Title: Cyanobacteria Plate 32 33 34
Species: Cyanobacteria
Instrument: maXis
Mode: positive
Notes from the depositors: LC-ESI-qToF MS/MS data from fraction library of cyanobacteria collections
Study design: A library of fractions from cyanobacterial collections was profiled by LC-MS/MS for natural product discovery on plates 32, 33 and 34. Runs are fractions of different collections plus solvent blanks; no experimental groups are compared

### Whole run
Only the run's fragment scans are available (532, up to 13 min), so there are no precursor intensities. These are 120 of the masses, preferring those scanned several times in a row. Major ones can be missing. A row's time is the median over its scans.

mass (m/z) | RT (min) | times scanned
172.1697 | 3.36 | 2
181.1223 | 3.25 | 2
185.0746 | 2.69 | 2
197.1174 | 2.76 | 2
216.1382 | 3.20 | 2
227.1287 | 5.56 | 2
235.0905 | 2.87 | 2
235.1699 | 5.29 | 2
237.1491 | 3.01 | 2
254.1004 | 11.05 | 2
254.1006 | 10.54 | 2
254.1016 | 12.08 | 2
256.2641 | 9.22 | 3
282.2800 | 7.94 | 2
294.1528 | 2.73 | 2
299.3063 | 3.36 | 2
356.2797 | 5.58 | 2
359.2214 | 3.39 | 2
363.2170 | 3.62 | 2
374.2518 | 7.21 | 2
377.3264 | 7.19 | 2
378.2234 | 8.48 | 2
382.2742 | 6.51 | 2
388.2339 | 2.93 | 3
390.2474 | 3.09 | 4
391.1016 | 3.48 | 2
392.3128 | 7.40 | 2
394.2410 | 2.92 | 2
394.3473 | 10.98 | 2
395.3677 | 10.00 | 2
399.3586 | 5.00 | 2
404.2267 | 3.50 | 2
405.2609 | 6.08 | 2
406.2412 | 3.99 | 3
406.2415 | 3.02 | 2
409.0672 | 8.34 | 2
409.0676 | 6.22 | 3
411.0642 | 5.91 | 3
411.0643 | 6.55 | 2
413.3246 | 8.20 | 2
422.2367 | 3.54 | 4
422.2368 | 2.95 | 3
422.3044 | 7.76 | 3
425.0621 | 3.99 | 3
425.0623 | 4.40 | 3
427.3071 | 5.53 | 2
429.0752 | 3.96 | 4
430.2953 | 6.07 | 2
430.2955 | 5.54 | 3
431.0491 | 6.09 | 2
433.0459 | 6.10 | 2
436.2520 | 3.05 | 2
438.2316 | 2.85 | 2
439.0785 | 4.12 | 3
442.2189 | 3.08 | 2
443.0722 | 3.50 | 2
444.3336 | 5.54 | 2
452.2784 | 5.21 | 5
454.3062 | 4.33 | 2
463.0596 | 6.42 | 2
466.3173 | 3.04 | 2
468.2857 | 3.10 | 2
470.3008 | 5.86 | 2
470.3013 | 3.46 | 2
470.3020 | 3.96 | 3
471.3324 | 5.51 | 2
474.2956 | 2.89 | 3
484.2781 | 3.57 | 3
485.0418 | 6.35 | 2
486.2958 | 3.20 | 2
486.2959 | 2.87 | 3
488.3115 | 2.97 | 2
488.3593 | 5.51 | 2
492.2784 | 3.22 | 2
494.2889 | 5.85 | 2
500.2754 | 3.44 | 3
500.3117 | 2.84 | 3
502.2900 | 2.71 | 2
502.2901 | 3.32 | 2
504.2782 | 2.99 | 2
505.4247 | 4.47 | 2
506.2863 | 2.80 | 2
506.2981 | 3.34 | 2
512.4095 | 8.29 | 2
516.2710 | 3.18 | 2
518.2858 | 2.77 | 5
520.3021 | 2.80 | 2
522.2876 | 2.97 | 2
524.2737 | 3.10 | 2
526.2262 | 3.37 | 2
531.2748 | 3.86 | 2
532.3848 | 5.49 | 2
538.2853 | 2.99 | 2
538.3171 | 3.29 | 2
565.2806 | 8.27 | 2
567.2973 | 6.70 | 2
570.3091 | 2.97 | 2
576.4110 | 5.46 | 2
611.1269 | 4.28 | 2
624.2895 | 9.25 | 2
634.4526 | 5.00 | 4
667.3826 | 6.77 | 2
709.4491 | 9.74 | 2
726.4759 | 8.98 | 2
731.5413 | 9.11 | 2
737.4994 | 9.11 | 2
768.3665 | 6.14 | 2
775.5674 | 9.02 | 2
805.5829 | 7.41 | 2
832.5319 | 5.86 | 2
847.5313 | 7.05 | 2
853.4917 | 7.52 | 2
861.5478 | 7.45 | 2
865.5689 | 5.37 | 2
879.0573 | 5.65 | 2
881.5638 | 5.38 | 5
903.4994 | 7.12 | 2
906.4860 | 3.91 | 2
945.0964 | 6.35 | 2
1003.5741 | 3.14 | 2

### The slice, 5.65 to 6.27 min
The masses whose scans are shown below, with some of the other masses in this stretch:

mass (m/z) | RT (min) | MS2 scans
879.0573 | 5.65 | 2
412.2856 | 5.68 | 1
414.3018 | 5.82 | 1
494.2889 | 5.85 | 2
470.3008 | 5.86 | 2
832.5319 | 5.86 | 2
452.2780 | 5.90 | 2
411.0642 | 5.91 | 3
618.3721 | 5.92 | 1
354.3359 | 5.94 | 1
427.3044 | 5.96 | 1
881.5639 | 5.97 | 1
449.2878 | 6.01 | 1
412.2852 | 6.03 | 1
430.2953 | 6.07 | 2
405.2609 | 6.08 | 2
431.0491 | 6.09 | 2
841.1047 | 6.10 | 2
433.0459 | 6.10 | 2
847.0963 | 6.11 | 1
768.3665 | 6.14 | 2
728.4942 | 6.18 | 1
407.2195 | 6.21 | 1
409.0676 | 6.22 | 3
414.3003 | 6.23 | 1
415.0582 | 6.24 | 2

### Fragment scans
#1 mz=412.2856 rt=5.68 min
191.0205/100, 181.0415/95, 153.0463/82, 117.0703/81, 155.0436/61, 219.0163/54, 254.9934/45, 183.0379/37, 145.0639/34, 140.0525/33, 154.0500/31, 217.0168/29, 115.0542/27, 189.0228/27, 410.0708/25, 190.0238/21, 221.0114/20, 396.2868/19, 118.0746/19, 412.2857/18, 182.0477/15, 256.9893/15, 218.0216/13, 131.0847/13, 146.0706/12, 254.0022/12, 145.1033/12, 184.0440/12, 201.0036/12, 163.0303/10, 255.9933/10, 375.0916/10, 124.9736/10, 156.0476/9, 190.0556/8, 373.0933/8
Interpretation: Best ion formula, uncertain: C26H38NO3+. Some main peaks are unassigned, so the spectrum may be mixed.

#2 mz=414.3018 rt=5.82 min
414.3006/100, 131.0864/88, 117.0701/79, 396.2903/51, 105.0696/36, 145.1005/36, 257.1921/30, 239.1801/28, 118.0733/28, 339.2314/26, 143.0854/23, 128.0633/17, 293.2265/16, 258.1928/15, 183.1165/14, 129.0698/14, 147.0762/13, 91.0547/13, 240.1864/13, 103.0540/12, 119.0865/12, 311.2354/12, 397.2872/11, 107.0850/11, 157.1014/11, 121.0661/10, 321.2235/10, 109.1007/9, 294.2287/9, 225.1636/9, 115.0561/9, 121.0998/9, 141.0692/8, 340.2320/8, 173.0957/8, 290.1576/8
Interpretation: Best ion formula, uncertain: C26H40NO3+. Estimated probability 0.84.
Annotated peaks:
  91.0547 C7H7+
  103.0540 C8H7+
  105.0696 C8H9+
  107.0850 C8H11+
  109.1007 C8H13+
  117.0701 C9H9+
  119.0865 C9H11+
  129.0698 C10H9+
  131.0864 C10H11+
  141.0692 C11H9+
  143.0854 C11H11+
  145.1005 C11H13+
  157.1014 C12H13+
  173.0957 C12H13O+
  183.1165 C14H15+
  225.1636 C17H21+
  239.1801 C18H23+
  293.2265 C22H29+
  311.2354 C22H31O+
  339.2314 C23H31O2+ loss of C3H9NO
  396.2903 C26H38NO2+ loss of H2O
  414.3006 C26H40NO3+ (precursor)

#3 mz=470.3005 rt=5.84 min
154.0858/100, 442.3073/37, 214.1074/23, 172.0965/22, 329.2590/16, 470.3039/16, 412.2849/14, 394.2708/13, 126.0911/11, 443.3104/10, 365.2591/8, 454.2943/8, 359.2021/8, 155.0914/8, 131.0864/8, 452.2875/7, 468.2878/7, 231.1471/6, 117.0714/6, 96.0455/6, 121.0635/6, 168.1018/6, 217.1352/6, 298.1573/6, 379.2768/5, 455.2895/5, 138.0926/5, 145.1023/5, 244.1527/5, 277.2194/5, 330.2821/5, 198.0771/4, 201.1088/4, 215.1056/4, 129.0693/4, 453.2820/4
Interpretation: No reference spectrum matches. Tentative formulas, best first: C27H40N3O4+, score 0.23. By mass alone: 131.0864 C10H11+.

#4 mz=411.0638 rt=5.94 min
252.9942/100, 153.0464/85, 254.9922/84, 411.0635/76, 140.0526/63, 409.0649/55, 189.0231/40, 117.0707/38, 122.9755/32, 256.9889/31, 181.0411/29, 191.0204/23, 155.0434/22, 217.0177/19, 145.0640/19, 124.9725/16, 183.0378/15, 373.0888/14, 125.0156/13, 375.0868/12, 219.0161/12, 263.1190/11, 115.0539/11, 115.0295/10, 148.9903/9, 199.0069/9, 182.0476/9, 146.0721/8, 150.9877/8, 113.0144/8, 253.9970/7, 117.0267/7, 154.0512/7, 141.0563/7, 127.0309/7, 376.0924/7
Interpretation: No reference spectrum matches. Formula: undetermined. Precursor loses HCl to 375.0868. By mass alone: 117.0707 C9H9+, 115.0539 C9H7+.

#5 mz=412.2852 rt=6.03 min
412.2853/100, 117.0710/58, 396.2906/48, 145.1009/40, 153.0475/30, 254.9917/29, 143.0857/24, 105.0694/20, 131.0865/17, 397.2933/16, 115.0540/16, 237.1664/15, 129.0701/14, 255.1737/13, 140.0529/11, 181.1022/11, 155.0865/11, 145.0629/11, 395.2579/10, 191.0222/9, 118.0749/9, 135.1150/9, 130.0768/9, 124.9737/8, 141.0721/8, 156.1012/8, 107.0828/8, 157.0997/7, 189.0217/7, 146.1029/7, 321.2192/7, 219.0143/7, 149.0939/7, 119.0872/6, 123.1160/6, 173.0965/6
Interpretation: Best ion formula, uncertain: C26H38NO3+.

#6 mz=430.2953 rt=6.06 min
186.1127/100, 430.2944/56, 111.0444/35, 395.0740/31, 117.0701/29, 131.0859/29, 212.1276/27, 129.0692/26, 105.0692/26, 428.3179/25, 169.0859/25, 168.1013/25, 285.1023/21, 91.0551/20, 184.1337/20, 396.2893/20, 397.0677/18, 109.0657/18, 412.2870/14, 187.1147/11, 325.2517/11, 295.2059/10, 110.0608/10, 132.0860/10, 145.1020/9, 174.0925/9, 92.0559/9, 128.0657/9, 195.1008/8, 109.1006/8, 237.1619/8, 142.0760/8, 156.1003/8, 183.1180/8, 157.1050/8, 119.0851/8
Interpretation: Best ion formula, uncertain: C26H40NO4+. Estimated probability 0.89.
Annotated peaks:
  91.0551 C7H7+
  105.0692 C8H9+
  109.0657 C7H9O+
  109.1006 C8H13+
  110.0608 C6H8NO+
  111.0444 C6H7O2+
  117.0701 C9H9+
  119.0851 C9H11+
  129.0692 C10H9+
  131.0859 C10H11+
  145.1020 C11H13+
  168.1013 C9H14NO2+
  169.0859 C9H13O3+
  184.1337 C10H18NO2+
  186.1127 C9H16NO3+
  195.1008 C11H15O3+
  212.1276 C11H18NO3+
  295.2059 C21H27O+
  325.2517 C23H33O+
  412.2870 C26H38NO3+ loss of H2O
  430.2944 C26H40NO4+ (precursor)

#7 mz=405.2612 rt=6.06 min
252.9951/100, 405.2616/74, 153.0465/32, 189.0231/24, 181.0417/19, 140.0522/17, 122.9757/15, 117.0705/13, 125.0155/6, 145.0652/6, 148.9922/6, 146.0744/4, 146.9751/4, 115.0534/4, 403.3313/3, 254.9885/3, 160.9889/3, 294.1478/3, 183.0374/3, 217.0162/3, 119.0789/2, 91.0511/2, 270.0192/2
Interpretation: Best ion formula, uncertain: C22H38NaO5+. This scan alone may not settle the call. Some main peaks are unassigned, so the spectrum may be mixed.

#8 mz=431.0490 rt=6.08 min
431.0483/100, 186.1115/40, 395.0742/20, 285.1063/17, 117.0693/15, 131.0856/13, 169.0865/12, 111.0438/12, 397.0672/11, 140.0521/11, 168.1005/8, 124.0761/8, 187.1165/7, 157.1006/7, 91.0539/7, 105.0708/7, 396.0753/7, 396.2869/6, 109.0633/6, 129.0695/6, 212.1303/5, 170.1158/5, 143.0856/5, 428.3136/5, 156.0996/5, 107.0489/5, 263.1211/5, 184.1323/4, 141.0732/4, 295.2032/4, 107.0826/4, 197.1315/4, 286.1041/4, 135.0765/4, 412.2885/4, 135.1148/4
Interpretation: Best ion formula, uncertain: C17H23Cl3N2NaOS+. This ion alone may not settle the call. Estimated probability 0.73.
Annotated peaks:
  91.0539 C7H7+
  105.0708 C8H9+
  107.0489 C7H7O+
  109.0633 C5H10NaO+
  117.0693 C9H9+
  124.0761 C7H10NO+
  129.0695 C10H9+
  131.0856 C10H11+
  140.0521 C7H10NS+
  141.0732 C8H13S+
  143.0856 C11H11+
  157.1006 C12H13+
  169.0865 C10H12NNa+•
  186.1115 C10H15N2Na+•
  197.1315 C15H17+
  263.1211 C16H20ClO+
  286.1041 C14H21ClNOS+
  395.0742 C17H22Cl2N2NaOS+ loss of HCl
  431.0483 C17H23Cl3N2NaOS+ (precursor)

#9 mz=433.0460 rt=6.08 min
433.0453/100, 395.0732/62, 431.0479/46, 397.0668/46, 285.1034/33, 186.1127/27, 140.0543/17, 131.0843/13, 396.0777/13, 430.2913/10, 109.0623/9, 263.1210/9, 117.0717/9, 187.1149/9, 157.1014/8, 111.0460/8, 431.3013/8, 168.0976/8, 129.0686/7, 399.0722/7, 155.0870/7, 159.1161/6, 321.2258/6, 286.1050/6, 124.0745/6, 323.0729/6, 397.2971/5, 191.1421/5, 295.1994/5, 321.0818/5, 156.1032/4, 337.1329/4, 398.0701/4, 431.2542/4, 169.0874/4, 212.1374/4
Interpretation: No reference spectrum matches. Formula: undetermined. Precursor loses HCl to 397.0668. By mass alone: 159.1161 C12H15+, 157.1014 C12H13+.

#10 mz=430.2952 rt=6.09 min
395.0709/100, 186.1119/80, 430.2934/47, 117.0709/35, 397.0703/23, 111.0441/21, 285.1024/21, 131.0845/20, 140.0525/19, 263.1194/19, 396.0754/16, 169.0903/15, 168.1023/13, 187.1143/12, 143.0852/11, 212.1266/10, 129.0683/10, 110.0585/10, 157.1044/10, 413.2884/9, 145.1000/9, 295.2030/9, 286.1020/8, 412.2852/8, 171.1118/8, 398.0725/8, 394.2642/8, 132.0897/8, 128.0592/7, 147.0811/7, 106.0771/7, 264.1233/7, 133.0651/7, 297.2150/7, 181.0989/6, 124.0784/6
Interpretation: Best ion formula, uncertain: C26H40NO4+.

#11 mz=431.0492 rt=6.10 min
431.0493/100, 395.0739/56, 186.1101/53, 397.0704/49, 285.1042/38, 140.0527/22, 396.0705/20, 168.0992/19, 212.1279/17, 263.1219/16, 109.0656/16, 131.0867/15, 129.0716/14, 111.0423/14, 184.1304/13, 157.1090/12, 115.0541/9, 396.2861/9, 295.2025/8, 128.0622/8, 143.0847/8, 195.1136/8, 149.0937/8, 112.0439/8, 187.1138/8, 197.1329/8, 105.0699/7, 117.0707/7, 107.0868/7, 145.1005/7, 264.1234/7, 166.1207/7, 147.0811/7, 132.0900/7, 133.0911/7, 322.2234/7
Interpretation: Best ion formula, uncertain: C17H23Cl3N2NaOS+. This ion alone may not settle the call. Estimated probability 0.72.
Annotated peaks:
  105.0699 C8H9+
  109.0656 C7H9O+
  115.0541 C9H7+
  117.0707 C9H9+
  128.0622 C10H8+•
  140.0527 C7H10NS+
  143.0847 C11H11+
  145.1005 C11H13+
  147.0811 C10H11O+
  149.0937 C8H14NaO+
  166.1207 C8H17NNaO+
  212.1279 C12H17N2Na+•
  285.1042 C13H23ClNaOS+
  395.0739 C17H22Cl2N2NaOS+ loss of HCl
  431.0493 C17H23Cl3N2NaOS+ (precursor)

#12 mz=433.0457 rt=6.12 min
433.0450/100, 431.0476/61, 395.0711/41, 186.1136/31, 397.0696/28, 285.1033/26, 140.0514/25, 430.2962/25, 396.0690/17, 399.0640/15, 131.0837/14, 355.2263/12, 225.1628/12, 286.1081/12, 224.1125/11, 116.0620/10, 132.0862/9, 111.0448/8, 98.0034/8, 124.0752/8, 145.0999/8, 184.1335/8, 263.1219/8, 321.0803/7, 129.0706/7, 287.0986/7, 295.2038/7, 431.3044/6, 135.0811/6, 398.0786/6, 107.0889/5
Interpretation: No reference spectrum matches. Formula: undetermined. Precursor loses HCl to 397.0696. By mass alone: 135.0811 C9H11O+, 129.0706 C10H9+, 111.0448 C6H7O2+.

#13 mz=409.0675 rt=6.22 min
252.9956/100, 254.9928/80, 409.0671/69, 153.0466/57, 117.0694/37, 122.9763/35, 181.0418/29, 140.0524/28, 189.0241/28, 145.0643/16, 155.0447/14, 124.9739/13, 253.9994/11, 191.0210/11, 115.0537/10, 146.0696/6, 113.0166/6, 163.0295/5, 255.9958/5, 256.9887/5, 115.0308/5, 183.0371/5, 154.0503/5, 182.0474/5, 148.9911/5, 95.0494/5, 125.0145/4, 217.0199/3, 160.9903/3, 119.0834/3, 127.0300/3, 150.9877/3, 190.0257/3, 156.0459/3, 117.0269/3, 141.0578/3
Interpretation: Tentatively Herbamide B, CC(=CC=CCC(C)C(Cl)(Cl)Cl)C(=O)NC(c1nccs1)C(C)C or a related isomer (C17H23Cl3N2OS, [M+H]+). Estimated probability 0.51.
Structure candidates for C17H23Cl3N2OS [M+H]+, most likely first:
  Herbamide B, CC(=CC=CCC(C)C(Cl)(Cl)Cl)C(=O)NC(c1nccs1)C(C)C: 0.21
  none of these: 0.79
Annotated peaks:
  95.0494 C6H7O+
  113.0166 C4H5N2S+
  115.0308 C6H8Cl+
  115.0537 C9H7+
  117.0694 C9H9+
  122.9763 C4H5Cl2+
  140.0524 C7H10NS+
  145.0643 C10H9O+
  153.0466 C9H10Cl+
  409.0671 C17H24Cl3N2OS+ (precursor)

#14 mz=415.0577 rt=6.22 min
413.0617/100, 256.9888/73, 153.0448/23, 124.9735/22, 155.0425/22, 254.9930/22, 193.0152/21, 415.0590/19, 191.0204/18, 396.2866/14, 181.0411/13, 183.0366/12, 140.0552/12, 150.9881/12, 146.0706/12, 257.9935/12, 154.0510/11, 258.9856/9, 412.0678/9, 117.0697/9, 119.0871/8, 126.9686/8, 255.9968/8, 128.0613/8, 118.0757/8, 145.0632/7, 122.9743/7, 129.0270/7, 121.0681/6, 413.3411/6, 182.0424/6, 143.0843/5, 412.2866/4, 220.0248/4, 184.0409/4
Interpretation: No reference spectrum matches. Formula: undetermined. By mass alone: 146.0706 C8H8N3+, 117.0697 C9H9+.

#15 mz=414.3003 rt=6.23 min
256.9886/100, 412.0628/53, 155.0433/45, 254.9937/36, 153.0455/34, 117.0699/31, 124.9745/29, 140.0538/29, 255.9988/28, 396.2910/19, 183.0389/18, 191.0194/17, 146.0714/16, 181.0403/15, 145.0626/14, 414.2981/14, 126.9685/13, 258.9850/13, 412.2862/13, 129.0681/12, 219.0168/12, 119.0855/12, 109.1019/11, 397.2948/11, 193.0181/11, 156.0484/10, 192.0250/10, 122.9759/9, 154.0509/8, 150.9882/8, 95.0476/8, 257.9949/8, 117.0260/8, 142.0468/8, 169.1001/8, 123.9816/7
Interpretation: Best ion formula, uncertain: C26H40NO3+. Some main peaks are unassigned, so the spectrum may be mixed.

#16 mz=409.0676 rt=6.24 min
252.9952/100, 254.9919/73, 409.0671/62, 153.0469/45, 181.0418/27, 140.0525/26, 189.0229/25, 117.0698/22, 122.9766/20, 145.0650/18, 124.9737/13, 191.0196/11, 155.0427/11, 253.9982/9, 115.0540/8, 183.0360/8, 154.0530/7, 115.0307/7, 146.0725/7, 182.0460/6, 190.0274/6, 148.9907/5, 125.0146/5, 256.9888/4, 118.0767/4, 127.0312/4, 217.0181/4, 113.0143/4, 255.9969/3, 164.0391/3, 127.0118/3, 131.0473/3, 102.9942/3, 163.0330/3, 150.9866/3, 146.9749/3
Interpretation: Tentatively Herbamide B, CC(=CC=CCC(C)C(Cl)(Cl)Cl)C(=O)NC(c1nccs1)C(C)C or a related isomer (C17H23Cl3N2OS, [M+H]+). Estimated probability 0.51.
Structure candidates for C17H23Cl3N2OS [M+H]+, most likely first:
  Herbamide B, CC(=CC=CCC(C)C(Cl)(Cl)Cl)C(=O)NC(c1nccs1)C(C)C: 0.21
  none of these: 0.79
Annotated peaks:
  115.0307 C6H8Cl+
  115.0540 C9H7+
  117.0698 C9H9+
  125.0146 C7H6Cl+
  140.0525 C7H10NS+
  145.0650 C10H9O+
  146.0725 C7H13ClN+
  183.0360 C5H12ClN2OS+
  189.0229 C9H11Cl2+
  409.0671 C17H24Cl3N2OS+ (precursor)

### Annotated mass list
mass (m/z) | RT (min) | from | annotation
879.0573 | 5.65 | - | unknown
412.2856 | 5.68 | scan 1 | tentatively C26H38NO3+ (the spectrum may be mixed)
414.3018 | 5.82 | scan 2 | tentatively C26H40NO3+
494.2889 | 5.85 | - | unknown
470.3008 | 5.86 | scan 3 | unknown
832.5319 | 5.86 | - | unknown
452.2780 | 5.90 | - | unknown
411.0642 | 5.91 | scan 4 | unknown
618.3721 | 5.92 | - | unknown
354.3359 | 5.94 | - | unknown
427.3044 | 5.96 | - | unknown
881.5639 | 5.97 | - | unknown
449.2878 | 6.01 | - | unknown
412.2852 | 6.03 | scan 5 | tentatively C26H38NO3+
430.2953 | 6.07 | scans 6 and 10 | tentatively C26H40NO4+
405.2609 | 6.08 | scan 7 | tentatively C22H38NaO5+ (the spectrum may be mixed)
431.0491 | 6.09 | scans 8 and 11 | tentatively C17H23Cl3N2NaOS+
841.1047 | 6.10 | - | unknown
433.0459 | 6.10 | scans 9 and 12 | unknown
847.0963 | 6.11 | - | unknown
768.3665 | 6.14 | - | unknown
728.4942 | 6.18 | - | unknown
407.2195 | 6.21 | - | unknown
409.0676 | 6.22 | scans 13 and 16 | tentatively Herbamide B or an isomer, C17H23Cl3N2OS [M+H]+
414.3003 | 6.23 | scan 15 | tentatively C26H40NO3+ (the spectrum may be mixed)
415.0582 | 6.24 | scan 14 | unknown